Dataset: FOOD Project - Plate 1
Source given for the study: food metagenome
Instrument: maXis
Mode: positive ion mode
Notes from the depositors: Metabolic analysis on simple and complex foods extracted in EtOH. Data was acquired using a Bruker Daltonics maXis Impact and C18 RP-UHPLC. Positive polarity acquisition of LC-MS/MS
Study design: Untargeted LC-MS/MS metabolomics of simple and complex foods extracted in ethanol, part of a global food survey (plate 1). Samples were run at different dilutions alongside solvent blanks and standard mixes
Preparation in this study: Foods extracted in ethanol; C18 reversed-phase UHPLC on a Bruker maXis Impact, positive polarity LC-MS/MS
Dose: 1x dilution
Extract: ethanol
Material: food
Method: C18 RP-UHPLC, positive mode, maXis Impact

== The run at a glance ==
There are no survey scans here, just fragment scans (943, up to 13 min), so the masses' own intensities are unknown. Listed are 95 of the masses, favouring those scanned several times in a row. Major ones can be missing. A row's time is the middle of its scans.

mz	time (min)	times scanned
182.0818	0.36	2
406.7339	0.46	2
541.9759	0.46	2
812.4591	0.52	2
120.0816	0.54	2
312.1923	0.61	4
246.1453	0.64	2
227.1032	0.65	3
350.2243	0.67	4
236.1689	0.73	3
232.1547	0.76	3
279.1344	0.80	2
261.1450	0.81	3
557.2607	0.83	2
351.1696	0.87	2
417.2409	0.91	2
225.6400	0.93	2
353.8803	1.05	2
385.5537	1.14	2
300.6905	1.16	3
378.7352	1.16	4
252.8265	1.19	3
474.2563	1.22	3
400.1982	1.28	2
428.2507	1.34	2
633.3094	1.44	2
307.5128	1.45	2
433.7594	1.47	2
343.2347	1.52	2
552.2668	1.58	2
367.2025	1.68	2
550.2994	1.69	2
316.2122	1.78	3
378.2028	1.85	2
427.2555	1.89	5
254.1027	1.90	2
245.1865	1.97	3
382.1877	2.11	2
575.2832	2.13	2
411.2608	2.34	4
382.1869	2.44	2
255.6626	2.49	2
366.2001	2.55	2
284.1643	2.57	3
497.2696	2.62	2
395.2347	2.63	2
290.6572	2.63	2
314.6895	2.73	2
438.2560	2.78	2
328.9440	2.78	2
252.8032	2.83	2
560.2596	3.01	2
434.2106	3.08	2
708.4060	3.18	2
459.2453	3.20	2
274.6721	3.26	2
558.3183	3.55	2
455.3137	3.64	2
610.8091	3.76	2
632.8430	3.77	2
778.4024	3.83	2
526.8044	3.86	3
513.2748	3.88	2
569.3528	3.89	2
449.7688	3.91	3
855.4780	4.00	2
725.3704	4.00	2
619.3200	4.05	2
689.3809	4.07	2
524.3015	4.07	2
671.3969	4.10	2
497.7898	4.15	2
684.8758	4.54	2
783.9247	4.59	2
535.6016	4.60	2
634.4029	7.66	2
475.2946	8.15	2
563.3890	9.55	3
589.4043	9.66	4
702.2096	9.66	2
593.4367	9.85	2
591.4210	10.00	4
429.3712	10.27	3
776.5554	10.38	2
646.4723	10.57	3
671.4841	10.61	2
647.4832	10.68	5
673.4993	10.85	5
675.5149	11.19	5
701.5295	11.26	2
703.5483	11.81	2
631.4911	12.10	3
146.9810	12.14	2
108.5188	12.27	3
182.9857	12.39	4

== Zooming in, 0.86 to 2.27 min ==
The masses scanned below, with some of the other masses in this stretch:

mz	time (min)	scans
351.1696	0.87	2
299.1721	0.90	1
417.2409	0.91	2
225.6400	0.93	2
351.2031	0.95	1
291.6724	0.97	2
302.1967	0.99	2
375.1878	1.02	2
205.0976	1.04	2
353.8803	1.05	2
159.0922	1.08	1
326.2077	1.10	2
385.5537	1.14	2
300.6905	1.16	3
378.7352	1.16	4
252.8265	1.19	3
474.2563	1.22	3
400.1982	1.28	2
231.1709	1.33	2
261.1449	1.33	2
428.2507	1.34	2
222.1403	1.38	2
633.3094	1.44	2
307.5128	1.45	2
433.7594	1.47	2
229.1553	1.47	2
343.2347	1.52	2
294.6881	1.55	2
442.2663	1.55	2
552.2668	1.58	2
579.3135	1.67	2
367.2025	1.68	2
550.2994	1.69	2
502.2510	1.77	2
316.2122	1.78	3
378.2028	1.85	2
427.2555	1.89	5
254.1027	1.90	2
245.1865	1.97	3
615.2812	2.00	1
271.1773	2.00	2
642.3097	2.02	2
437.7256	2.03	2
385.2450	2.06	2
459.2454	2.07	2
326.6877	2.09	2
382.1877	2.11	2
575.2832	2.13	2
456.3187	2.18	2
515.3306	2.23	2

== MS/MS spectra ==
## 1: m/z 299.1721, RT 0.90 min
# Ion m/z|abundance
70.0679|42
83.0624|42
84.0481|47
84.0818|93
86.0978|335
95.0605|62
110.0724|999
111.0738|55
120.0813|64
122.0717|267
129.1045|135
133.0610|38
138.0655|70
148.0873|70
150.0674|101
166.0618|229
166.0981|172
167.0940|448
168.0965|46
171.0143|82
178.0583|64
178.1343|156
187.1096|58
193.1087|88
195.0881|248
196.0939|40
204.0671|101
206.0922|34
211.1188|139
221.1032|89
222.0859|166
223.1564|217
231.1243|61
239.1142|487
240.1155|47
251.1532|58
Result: Likely formula C13H22N4O4 ([M+H]+, ion C13H23N4O4+). Likely class: Carboxylic acids and derivatives.
Peak formulas, by exact mass: 83.0624 C4H7N2+ | 84.0818 C5H10N+ | 86.0978 C5H12N+ | 95.0605 C5H7N2+ | 110.0724 C5H8N3+ (C8H15NO4 lost) | 120.0813 C8H10N+ (C5H13N3O4 lost) | 122.0717 C6H8N3+ (C7H15NO4 lost) | 138.0655 C6H8N3O+ (C7H15NO3 lost) | 148.0873 C8H10N3+ (C5H13NO4 lost) | 150.0674 C7H8N3O+ (C6H15NO3 lost) | 166.0618 C7H8N3O2+ (C6H15NO2 lost) | 166.0981 C8H12N3O+ (C5H11NO3 lost) | 167.0940 C7H11N4O+ (C6H12O3 lost) | 171.0143 C4H3N4O4+ (C9H20 lost) | 178.1343 C10H16N3+ (C3H7NO4 lost) | 187.1096 C8H15N2O3+ (C5H8N2O lost) | 193.1087 C9H13N4O+ (C4H10O3 lost) | 195.0881 C8H11N4O2+ (C5H12O2 lost) | 211.1188 C9H15N4O2+ (C4H8O2 lost) | 221.1032 C10H13N4O2+ | 222.0859 C10H12N3O3+ | 223.1564 C11H19N4O+ (C2H4O3 lost) | 231.1243 C12H15N4O+ | 239.1142 C10H15N4O3+ (C3H8O lost) | 251.1532 C12H19N4O2+ (CH4O2 lost)

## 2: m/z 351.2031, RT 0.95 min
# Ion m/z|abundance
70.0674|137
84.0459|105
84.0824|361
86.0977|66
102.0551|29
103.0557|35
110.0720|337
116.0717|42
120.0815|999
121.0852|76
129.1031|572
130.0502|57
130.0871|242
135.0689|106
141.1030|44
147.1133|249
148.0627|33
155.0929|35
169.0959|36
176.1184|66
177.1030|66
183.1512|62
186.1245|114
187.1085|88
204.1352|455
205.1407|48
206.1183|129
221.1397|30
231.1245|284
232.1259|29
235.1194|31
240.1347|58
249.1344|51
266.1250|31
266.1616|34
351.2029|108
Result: Likely phenylalanylglycyllysine, NCCCCC(NC(=O)CNC(=O)C(N)Cc1ccccc1)C(=O)O or a close isomer (C17H26N4O4, [M+H]+).
Peak formulas, by exact mass: 84.0459 C4H6NO+ | 84.0824 C5H10N+ | 86.0977 C5H12N+ | 110.0720 C5H8N3+ | 116.0717 C5H10NO2+ | 120.0815 C8H10N+ | 130.0502 C5H8NO3+ | 130.0871 C6H12NO2+ | 141.1030 C7H13N2O+ | 147.1133 C6H15N2O2+ | 176.1184 C10H14N3+ (C7H13NO4 lost) | 177.1030 C10H13N2O+ (C7H14N2O3 lost) | 183.1512 C10H19N2O+ (C7H8N2O3 lost) | 186.1245 C8H16N3O2+ (C9H11NO2 lost) | 187.1085 C8H15N2O3+ (C9H12N2O lost) | 204.1352 C8H18N3O3+ (C9H9NO lost) | 206.1183 C12H16NO2+ (C5H11N3O2 lost) | 231.1245 C12H15N4O+ (C5H12O3 lost) | 240.1347 C11H18N3O3+ (C6H9NO lost) | 249.1344 C12H17N4O2+ (C5H10O2 lost) | 351.2029 C17H27N4O4+ (precursor)

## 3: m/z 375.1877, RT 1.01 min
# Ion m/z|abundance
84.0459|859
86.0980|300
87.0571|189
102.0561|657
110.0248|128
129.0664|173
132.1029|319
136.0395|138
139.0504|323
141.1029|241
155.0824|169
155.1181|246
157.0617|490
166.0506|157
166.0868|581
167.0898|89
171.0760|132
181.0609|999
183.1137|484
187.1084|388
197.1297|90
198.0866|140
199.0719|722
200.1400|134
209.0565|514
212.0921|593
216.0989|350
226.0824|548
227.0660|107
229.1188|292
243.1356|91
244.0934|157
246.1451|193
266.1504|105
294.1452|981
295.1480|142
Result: Tentatively Glu-Asn-Leu, CC(C)CC(NC(=O)C(CC(N)=O)NC(=O)C(N)CCC(=O)O)C(=O)O or a related isomer (C15H26N4O7, [M+H]+).
Structure candidates for C15H26N4O7 [M+H]+, most likely first: Glu-Asn-Leu, CC(C)CC(NC(=O)C(CC(N)=O)NC(=O)C(N)CCC(=O)O)C(=O)O: 21% | Glu-Asn-Ile, CCC(C)C(NC(=O)C(CC(N)=O)NC(=O)C(N)CCC(=O)O)C(=O)O: 7% | other: 72%
Peak formulas, by exact mass: 84.0459 C4H6NO+ | 86.0980 C5H12N+ | 87.0571 C3H7N2O+ | 102.0561 C4H8NO2+ | 110.0248 C5H4NO2+ | 129.0664 C5H9N2O2+ | 132.1029 C6H14NO2+ | 136.0395 C7H6NO2+ | 139.0504 C6H7N2O2+ | 141.1029 C7H13N2O+ | 155.0824 C7H11N2O2+ | 155.1181 C8H15N2O+ | 157.0617 C6H9N2O3+ | 166.0506 C8H8NO3+ | 166.0868 C9H12NO2+ | 171.0760 C7H11N2O3+ | 181.0609 C8H9N2O3+ (C7H18N2O4 lost) | 183.1137 C9H15N2O2+ (C6H12N2O5 lost) | 187.1084 C8H15N2O3+ (C7H12N2O4 lost) | 197.1297 C10H17N2O2+ (C5H10N2O5 lost) | 198.0866 C8H12N3O3+ (C7H15NO4 lost) | 199.0719 C8H11N2O4+ (C7H16N2O3 lost) | 200.1400 C9H18N3O2+ (C6H9NO5 lost) | 212.0921 C10H14NO4+ (C5H13N3O3 lost) | 216.0989 C8H14N3O4+ (C7H13NO3 lost) | 226.0824 C9H12N3O4+ (C6H15NO3 lost) | 227.0660 C9H11N2O5+ (C6H16N2O2 lost) | 229.1188 C10H17N2O4+ (C5H10N2O3 lost) | 243.1356 C11H19N2O4+ (C4H8N2O3 lost) | 244.0934 C9H14N3O5+ (C6H13NO2 lost) | 246.1451 C10H20N3O4+ (C5H7NO3 lost) | 266.1504 C13H20N3O3+ (C2H7NO4 lost) | 294.1452 C14H20N3O4+

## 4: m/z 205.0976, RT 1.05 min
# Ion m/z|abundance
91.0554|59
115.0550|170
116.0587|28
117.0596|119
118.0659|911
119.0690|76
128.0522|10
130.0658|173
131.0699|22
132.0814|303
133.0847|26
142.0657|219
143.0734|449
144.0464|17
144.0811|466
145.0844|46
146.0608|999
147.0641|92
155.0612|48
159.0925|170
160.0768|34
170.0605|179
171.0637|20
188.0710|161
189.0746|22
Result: [M+H]+ of C11H12N2O2, probably Tryptophan, NC(Cc1c[nH]c2ccccc12)C(=O)O.
Structure candidates for C11H12N2O2 [M+H]+, most likely first: Tryptophan, NC(Cc1c[nH]c2ccccc12)C(=O)O: 72% | other: 28%
Peak formulas, by exact mass: 91.0554 C7H7+ (C4H6N2O2 lost) | 115.0550 C9H7+ (C2H6N2O2 lost) | 118.0659 C8H8N+ from *c1c[nH]c2ccccc12 | 130.0658 C9H8N+ indolylmethyl (quinolinium) | 132.0814 C9H10N+ from *Cc1c[nH]c2ccccc12 | 142.0657 C10H8N+ (CH5NO2 lost) | 144.0811 C10H10N+ (CH3NO2 lost) | 146.0608 C9H8NO+ (C2H5NO lost) | 155.0612 C10H7N2+ | 159.0925 C10H11N2+ tryptophan immonium | 170.0605 C11H8NO+ (H2O + NH3 lost) | 188.0710 C11H10NO2+ (NH3 lost)

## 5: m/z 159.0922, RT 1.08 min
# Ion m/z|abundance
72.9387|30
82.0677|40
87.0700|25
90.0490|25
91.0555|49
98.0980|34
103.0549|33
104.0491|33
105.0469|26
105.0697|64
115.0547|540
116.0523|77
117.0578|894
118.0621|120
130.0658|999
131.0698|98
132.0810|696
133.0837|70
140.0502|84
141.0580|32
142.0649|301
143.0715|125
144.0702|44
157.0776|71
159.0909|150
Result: Likely formula C10H10N2 ([M+H]+, ion C10H11N2+).
Structure candidates for C10H10N2 [M+H]+, most likely first: Nicotyrine, Cn1cccc1-c1cccnc1: 12% | 1,5-Naphthalenediamine, Nc1cccc2c(N)cccc12: 6% | 2-methyl-8-quinolinamine, Cc1ccc2cccc(N)c2n1: 4% | other: 78%
Peak formulas, by exact mass: 91.0555 C7H7+ (C3H4N2 lost) | 105.0697 C8H9+ (C2H2N2 lost) | 115.0547 C9H7+ (CH4N2 lost) | 130.0658 C9H8N+ (CH3N lost) | 132.0810 C9H10N+ (HCN lost) | 142.0649 C10H8N+ (NH3 lost) | 159.0909 C10H11N2+ (precursor)

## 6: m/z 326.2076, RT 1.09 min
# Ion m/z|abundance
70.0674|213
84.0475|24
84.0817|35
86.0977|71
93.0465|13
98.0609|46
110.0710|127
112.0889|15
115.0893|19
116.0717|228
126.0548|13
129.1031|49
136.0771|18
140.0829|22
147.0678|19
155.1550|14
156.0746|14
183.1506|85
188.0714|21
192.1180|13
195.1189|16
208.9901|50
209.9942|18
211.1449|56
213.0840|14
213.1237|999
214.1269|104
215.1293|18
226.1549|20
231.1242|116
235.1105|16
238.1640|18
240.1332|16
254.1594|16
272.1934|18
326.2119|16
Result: Tentatively Ile-Pro-Pro, CCC(C)C(N)C(=O)N1CCCC1C(=O)N1CCCC1C(=O)O or a related isomer (C16H27N3O4, [M+H]+).
Structure candidates for C16H27N3O4 [M+H]+, most likely first: Ile-Pro-Pro, CCC(C)C(N)C(=O)N1CCCC1C(=O)N1CCCC1C(=O)O: 34% | Leu-Pro-Pro, CC(C)CC(N)C(=O)N1CCCC1C(=O)N1CCCC1C(=O)O: 30% | other: 36%
Peak formulas, by exact mass: 86.0977 C5H12N+ | 98.0609 C5H8NO+ | 110.0710 C5H8N3+ | 116.0717 C5H10NO2+ | 183.1506 C10H19N2O+ (C6H9NO3 lost) | 211.1449 C11H19N2O2+ (C5H9NO2 lost) | 213.1237 C10H17N2O3+ (C6H11NO lost) | 326.2119 C16H28N3O4+ (precursor)

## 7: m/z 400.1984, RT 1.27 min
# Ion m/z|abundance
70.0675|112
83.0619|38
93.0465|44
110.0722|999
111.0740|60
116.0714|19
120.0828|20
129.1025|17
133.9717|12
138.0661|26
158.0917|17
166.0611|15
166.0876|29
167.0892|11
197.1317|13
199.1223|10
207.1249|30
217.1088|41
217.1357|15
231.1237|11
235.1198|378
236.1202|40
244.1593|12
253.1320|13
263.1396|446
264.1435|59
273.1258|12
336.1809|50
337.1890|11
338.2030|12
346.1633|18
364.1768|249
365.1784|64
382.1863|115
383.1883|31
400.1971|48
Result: Likely NC(Cc1cnc[nH]1)C(=O)N1CCCC1C(=O)NC(Cc1ccccc1)C(=O)O or a close isomer (C20H25N5O4, [M+H]+).
Peak formulas, by exact mass: 93.0465 C5H5N2+ | 110.0722 C5H8N3+ | 217.1088 C11H13N4O+ (C9H13NO3 lost) | 235.1198 C11H15N4O2+ (C9H11NO2 lost) | 263.1396 C14H19N2O3+ (C6H7N3O lost) | 336.1809 C19H22N5O+ (CH2O2 + H2O lost) | 364.1768 C20H22N5O2+ (2 H2O lost) | 382.1863 C20H24N5O3+ (H2O lost) | 400.1971 C20H26N5O4+ (precursor)

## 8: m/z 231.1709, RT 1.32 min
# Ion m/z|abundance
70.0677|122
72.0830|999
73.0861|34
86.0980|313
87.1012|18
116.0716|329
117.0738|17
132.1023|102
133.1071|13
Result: Likely formula C11H22N2O3 ([M+H]+, ion C11H23N2O3+). Some main peaks are unassigned, so the spectrum may be mixed.

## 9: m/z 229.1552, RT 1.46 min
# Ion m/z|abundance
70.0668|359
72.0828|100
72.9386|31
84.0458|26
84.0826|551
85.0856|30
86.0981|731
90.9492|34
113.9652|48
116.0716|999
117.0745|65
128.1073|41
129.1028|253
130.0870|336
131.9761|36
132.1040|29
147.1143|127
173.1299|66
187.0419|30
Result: Likely formula C11H20N2O3 ([M+H]+, ion C11H21N2O3+). This scan alone may not settle the call.
Structure candidates for C11H20N2O3 [M+H]+, most likely first: H-Ile-Pro-OH, CCC(C)C(N)C(=O)N1CCCC1C(=O)O: 15% | Leucylproline, CC(C)CC(N)C(=O)N1CCCC1C(=O)O: 12% | other: 73%
Peak formulas, by exact mass: 70.0668 C4H8N+ (C7H13NO3 lost) | 72.0828 C4H10N+ (C7H11NO3 lost) | 84.0826 C5H10N+ (C6H11NO3 lost) | 86.0981 C5H12N+ (C6H9NO3 lost) | 116.0716 C5H10NO2+ (C6H11NO lost) | 128.1073 C7H14NO+ (C4H7NO2 lost) | 130.0870 C6H12NO2+ (C5H9NO lost) | 147.1143 C6H15N2O2+ (C5H6O lost) | 173.1299 C8H17N2O2+ (C3H4O lost)

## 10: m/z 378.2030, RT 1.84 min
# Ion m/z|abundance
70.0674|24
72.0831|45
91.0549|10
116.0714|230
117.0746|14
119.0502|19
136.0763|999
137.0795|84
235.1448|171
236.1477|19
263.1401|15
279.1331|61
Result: Tentatively Tyr-Val-Pro, CC(C)C(NC(=O)C(N)Cc1ccc(O)cc1)C(=O)N1CCCC1C(=O)O or a related isomer (C19H27N3O5, [M+H]+).
Structure candidates for C19H27N3O5 [M+H]+, most likely first: Tyr-Val-Pro, CC(C)C(NC(=O)C(N)Cc1ccc(O)cc1)C(=O)N1CCCC1C(=O)O: 46% | other: 54%
Peak formulas, by exact mass: 116.0714 C5H10NO2+ | 136.0763 C8H10NO+ | 235.1448 C13H19N2O2+ (C6H9NO3 lost) | 279.1331 C14H19N2O4+ (C5H9NO lost)

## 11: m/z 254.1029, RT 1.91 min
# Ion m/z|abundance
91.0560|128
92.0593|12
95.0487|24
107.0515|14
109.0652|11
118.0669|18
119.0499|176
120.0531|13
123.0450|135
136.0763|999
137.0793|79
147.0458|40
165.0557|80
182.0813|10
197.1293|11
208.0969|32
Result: Likely N-Lactoyl-tyrosine (N-Lac-Tyr), CC(O)C(=O)NC(Cc1ccc(O)cc1)C(=O)O or a close isomer (C12H15NO5, [M+H]+).
Structure candidates for C12H15NO5 [M+H]+, most likely first: N-Lactoyl-tyrosine (N-Lac-Tyr), CC(O)C(=O)NC(Cc1ccc(O)cc1)C(=O)O: 33% | other: 67%
Peak formulas, by exact mass: 91.0560 C7H7+ (C5H9NO5 lost) | 119.0499 C8H7O+ (C4H9NO4 lost) | 123.0450 C7H7O2+ (C5H9NO3 lost) | 136.0763 C8H10NO+ (C4H6O4 lost) | 165.0557 C9H9O3+ (C3H7NO2 lost)

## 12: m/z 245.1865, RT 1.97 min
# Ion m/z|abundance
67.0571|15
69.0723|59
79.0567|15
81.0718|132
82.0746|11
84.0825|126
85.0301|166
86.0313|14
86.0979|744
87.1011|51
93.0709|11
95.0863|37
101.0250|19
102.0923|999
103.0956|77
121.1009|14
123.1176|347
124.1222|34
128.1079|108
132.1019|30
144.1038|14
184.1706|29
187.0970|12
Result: Likely formula C12H24N2O3 ([M+H]+, ion C12H25N2O3+).
Peak formulas, by exact mass: 81.0718 C6H9+ (C6H16N2O3 lost) | 84.0825 C5H10N+ (C7H15NO3 lost) | 85.0301 C4H5O2+ (C8H20N2O lost) | 86.0979 C5H12N+ (C7H13NO3 lost) | 102.0923 C5H12NO+ (C7H13NO2 lost) | 123.1176 C9H15+ (C3H10N2O3 lost) | 128.1079 C7H14NO+ (C5H11NO2 lost)

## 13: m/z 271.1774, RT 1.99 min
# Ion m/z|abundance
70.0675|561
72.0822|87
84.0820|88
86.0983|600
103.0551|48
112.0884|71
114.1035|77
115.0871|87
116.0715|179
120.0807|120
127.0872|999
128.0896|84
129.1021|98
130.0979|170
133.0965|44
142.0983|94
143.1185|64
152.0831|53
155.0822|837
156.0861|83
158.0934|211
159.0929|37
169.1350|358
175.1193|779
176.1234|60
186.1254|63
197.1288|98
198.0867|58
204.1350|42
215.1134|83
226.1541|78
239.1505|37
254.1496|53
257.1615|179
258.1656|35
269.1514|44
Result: Best ion formula, uncertain: C12H23N4O3+.
Structure candidates for C12H22N4O3 [M+H]+, most likely first: CC(C)C(NC(=O)C1CCCN1C(=O)CN)C(N)=O (in silico): 13% | other: 87%
Peak formulas, by exact mass: 72.0822 C4H10N+ (C8H13N3O3 lost) | 84.0820 C5H10N+ (C7H13N3O3 lost) | 86.0983 C5H12N+ (C7H11N3O3 lost) | 103.0551 C8H7+ | 112.0884 C5H10N3+ (C7H13NO3 lost) | 114.1035 C5H12N3+ (C7H11NO3 lost) | 115.0871 C5H11N2O+ (C7H12N2O2 lost) | 116.0715 C5H10NO2+ (C7H13N3O lost) | 120.0807 C8H10N+ (C4H13N3O3 lost) | 127.0872 C6H11N2O+ (C6H12N2O2 lost) | 130.0979 C5H12N3O+ (C7H11NO2 lost) | 133.0965 C5H13N2O2+ (C7H10N2O lost) | 142.0983 C6H12N3O+ (C6H11NO2 lost) | 143.1185 C7H15N2O+ (C5H8N2O2 lost) | 152.0831 C7H10N3O+ (C5H13NO2 lost) | 155.0822 C7H11N2O2+ (C5H12N2O lost) | 158.0934 C6H12N3O2+ (C6H11NO lost) | 169.1350 C9H17N2O+ (C3H6N2O2 lost) | 175.1193 C6H15N4O2+ (C6H8O lost) | 186.1254 C8H16N3O2+ (C4H7NO lost) | 197.1288 C10H17N2O2+ (C2H6N2O lost) | 198.0867 C8H12N3O3+ (C4H11N lost) | 204.1350 C8H18N3O3+ (C4H5N lost) | 215.1134 C8H15N4O3+ (C4H8 lost) | 226.1541 C11H20N3O2+ (CH3NO lost) | 254.1496 C12H20N3O3+ (NH3 lost) | 257.1615 C11H21N4O3+ (CH2 lost)

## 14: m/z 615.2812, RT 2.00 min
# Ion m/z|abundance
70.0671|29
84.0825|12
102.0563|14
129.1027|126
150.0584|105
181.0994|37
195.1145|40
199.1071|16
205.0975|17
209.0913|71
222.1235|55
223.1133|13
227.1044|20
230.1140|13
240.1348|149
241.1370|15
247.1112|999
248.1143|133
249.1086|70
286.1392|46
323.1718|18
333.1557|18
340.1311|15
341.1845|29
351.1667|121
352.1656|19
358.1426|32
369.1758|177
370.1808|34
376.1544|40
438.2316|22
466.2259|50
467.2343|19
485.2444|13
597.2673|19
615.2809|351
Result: Likely formula C26H42N6O9S ([M+H]+, ion C26H43N6O9S+).
Structure candidates for C26H42N6O9S [M+H]+, most likely first: CSCCC(NC(=O)C1CCCN1C(=O)C(CCC(=O)O)NC(=O)C(CCCCN)NC(=O)C1CCC(=O)N1)C(=O)O (in silico): 22% | other: 78%
Peak formulas, by exact mass: 150.0584 C5H12NO2S+ | 222.1235 C11H16N3O2+ | 240.1348 C11H18N3O3+ | 615.2809 C26H43N6O9S+ (precursor)

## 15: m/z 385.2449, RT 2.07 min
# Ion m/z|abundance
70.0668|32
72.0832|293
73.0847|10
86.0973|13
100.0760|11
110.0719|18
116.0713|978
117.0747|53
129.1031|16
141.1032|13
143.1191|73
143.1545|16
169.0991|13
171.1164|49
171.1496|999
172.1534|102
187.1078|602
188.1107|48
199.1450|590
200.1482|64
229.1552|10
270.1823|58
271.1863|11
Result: Likely formula C18H32N4O5 ([M+H]+, ion C18H33N4O5+).
Structure candidates for C18H32N4O5 [M+H]+, most likely first: CC(NC(=O)C(NC(=O)C(N)C(C)C)C(C)C)C(=O)N1CCCC1C(=O)O (in silico): 22% | other: 78%
Peak formulas, by exact mass: 116.0713 C5H10NO2+ | 143.1191 C7H15N2O+ | 171.1164 C13H15+ | 171.1496 C9H19N2O+ | 187.1078 C8H15N2O3+ (C10H18N2O2 lost) | 199.1450 C10H19N2O2+ (C8H14N2O3 lost) | 270.1823 C13H24N3O3+ (C5H9NO2 lost)

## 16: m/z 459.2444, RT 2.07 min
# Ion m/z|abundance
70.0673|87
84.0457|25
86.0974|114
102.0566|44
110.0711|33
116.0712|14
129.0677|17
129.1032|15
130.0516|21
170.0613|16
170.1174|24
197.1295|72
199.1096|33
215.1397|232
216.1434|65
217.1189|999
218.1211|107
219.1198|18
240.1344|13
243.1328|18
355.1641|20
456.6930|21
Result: The ion is C20H35N4O8+.
Peak formulas, by exact mass: 86.0974 C5H12N+ | 102.0566 C4H8NO2+ | 197.1295 C10H17N2O2+ | 215.1397 C10H19N2O3+ | 217.1189 C9H17N2O4+

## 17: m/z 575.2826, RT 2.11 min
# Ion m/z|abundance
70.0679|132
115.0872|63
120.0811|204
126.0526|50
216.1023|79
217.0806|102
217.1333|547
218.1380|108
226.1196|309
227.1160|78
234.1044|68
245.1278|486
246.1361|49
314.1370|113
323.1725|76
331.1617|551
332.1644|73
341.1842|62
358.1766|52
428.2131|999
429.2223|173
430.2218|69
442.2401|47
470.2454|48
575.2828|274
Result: Likely formula C27H38N6O8 ([M+H]+, ion C27H39N6O8+). Likely class: Polypeptides.
Structure candidates for C27H38N6O8 [M+H]+, most likely first: NC(=O)CCC(NC(=O)C1CCCN1C(=O)C1CCCN1C(=O)C(N)Cc1ccccc1)C(=O)NC(CO)C(=O)O: 59% | other: 41%
Peak formulas, by exact mass: 115.0872 C5H11N2O+ | 120.0811 C8H10N+ | 216.1023 C13H14NO2+ | 217.1333 C13H17N2O+ | 226.1196 C10H16N3O3+ | 234.1044 C15H12N3+ | 470.2454 C24H32N5O5+ (C3H7NO3 lost) | 575.2828 C27H39N6O8+ (precursor)

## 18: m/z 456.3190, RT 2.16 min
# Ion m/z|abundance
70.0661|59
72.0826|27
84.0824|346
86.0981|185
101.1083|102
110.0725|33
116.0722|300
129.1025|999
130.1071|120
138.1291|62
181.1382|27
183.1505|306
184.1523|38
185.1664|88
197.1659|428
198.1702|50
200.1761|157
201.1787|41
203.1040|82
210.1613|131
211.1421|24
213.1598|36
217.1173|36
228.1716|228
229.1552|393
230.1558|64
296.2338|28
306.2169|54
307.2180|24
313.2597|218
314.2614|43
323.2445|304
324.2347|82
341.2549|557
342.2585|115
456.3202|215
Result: Likely formula C22H41N5O5 ([M+H]+, ion C22H42N5O5+).
Structure candidates for C22H41N5O5 [M+H]+, most likely first: CC(C)CC(NC(=O)C(NC(=O)C(N)CCCCN)C(C)C)C(=O)N1CCCC1C(=O)O (in silico): 9% | CCC(C)C(NC(=O)C(NC(=O)C(N)CCCCN)C(C)C)C(=O)N1CCCC1C(=O)O (in silico): 3% | other: 88%
Peak formulas, by exact mass: 70.0661 C4H8N+ | 84.0824 C5H10N+ | 86.0981 C5H12N+ | 101.1083 C5H13N2+ | 116.0722 C5H10NO2+ | 138.1291 C9H16N+ | 183.1505 C10H19N2O+ | 185.1664 C10H21N2O+ | 197.1659 C11H21N2O+ | 200.1761 C10H22N3O+ | 203.1040 C8H15N2O4+ | 210.1613 C11H20N3O+ | 228.1716 C11H22N3O2+ | 229.1552 C11H21N2O3+ | 313.2597 C16H33N4O2+ (C6H9NO3 lost) | 323.2445 C17H31N4O2+ (C5H11NO3 lost) | 341.2549 C17H33N4O3+ (C5H9NO2 lost) | 456.3202 C22H42N5O5+ (precursor)

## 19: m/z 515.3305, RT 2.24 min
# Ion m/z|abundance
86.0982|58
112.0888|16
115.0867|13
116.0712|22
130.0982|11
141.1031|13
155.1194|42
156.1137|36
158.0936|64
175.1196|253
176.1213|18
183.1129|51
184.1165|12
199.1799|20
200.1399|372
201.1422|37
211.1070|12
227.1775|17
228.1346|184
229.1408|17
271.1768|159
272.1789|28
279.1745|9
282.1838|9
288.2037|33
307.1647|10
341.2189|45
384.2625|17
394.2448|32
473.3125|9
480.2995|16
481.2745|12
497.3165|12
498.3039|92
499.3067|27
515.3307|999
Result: Likely formula C22H42N8O6 ([M+H]+, ion C22H43N8O6+). Likely class: Polypeptides.
Peak formulas, by exact mass: 86.0982 C5H12N+ | 116.0712 C5H10NO2+ | 155.1194 C8H15N2O+ | 156.1137 C7H14N3O+ | 158.0936 C6H12N3O2+ | 175.1196 C6H15N4O2+ | 183.1129 C9H15N2O2+ | 199.1799 C11H23N2O+ | 200.1399 C9H18N3O2+ | 228.1346 C10H18N3O3+ | 271.1768 C12H23N4O3+ | 288.2037 C12H26N5O3+ | 384.2625 C18H34N5O4+ (C4H9N3O2 lost) | 480.2995 C22H38N7O5+ (H2O + NH3 lost) | 498.3039 C22H40N7O6+ (NH3 lost) | 515.3307 C22H43N8O6+ (precursor)

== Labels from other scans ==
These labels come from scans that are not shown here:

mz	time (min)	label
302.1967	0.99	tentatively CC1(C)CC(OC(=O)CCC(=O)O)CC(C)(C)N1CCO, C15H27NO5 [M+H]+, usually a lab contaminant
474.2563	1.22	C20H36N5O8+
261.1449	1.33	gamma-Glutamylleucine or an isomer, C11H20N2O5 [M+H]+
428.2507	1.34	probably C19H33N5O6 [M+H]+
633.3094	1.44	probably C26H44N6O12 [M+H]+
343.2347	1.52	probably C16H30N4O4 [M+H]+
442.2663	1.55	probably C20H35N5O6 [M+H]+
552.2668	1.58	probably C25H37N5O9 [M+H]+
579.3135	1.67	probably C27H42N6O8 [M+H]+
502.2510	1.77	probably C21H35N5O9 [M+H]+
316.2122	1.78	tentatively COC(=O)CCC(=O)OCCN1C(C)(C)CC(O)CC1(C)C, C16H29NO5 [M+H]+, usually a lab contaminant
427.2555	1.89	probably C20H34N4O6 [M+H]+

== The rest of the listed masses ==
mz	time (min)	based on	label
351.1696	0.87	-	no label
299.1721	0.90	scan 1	probably C13H22N4O4 [M+H]+
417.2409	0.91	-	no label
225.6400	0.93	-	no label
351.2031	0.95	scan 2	likely phenylalanylglycyllysine or an isomer, C17H26N4O4 [M+H]+
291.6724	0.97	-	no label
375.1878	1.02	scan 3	tentatively Glu-Asn-Leu or an isomer, C15H26N4O7 [M+H]+
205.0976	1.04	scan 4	likely Tryptophan, C11H12N2O2 [M+H]+
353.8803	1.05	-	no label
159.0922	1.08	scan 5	probably C10H10N2 [M+H]+
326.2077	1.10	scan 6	tentatively Ile-Pro-Pro or an isomer, C16H27N3O4 [M+H]+
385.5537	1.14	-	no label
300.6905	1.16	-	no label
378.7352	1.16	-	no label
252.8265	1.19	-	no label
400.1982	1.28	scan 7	likely NC(Cc1cnc[nH]1)C(=O)N1CCCC1C(=O)NC(Cc1ccccc1)C(=O)O or an isomer, C20H25N5O4 [M+H]+
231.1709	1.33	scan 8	probably C11H22N2O3 [M+H]+ (the spectrum may be mixed)
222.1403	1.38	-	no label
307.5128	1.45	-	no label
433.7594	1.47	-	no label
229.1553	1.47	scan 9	probably C11H20N2O3 [M+H]+
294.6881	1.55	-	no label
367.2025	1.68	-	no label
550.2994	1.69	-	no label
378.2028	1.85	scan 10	tentatively Tyr-Val-Pro or an isomer, C19H27N3O5 [M+H]+
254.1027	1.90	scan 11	likely N-Lactoyl-tyrosine (N-Lac-Tyr) or an isomer, C12H15NO5 [M+H]+
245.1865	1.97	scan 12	probably C12H24N2O3 [M+H]+
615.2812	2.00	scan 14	probably C26H42N6O9S [M+H]+
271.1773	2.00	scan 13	tentatively C12H23N4O3+
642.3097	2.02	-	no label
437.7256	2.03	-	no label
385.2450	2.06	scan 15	probably C18H32N4O5 [M+H]+
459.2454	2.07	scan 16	C20H35N4O8+
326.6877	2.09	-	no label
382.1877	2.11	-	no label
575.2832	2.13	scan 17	probably C27H38N6O8 [M+H]+
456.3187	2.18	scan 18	probably C22H41N5O5 [M+H]+
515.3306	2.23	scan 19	probably C22H42N8O6 [M+H]+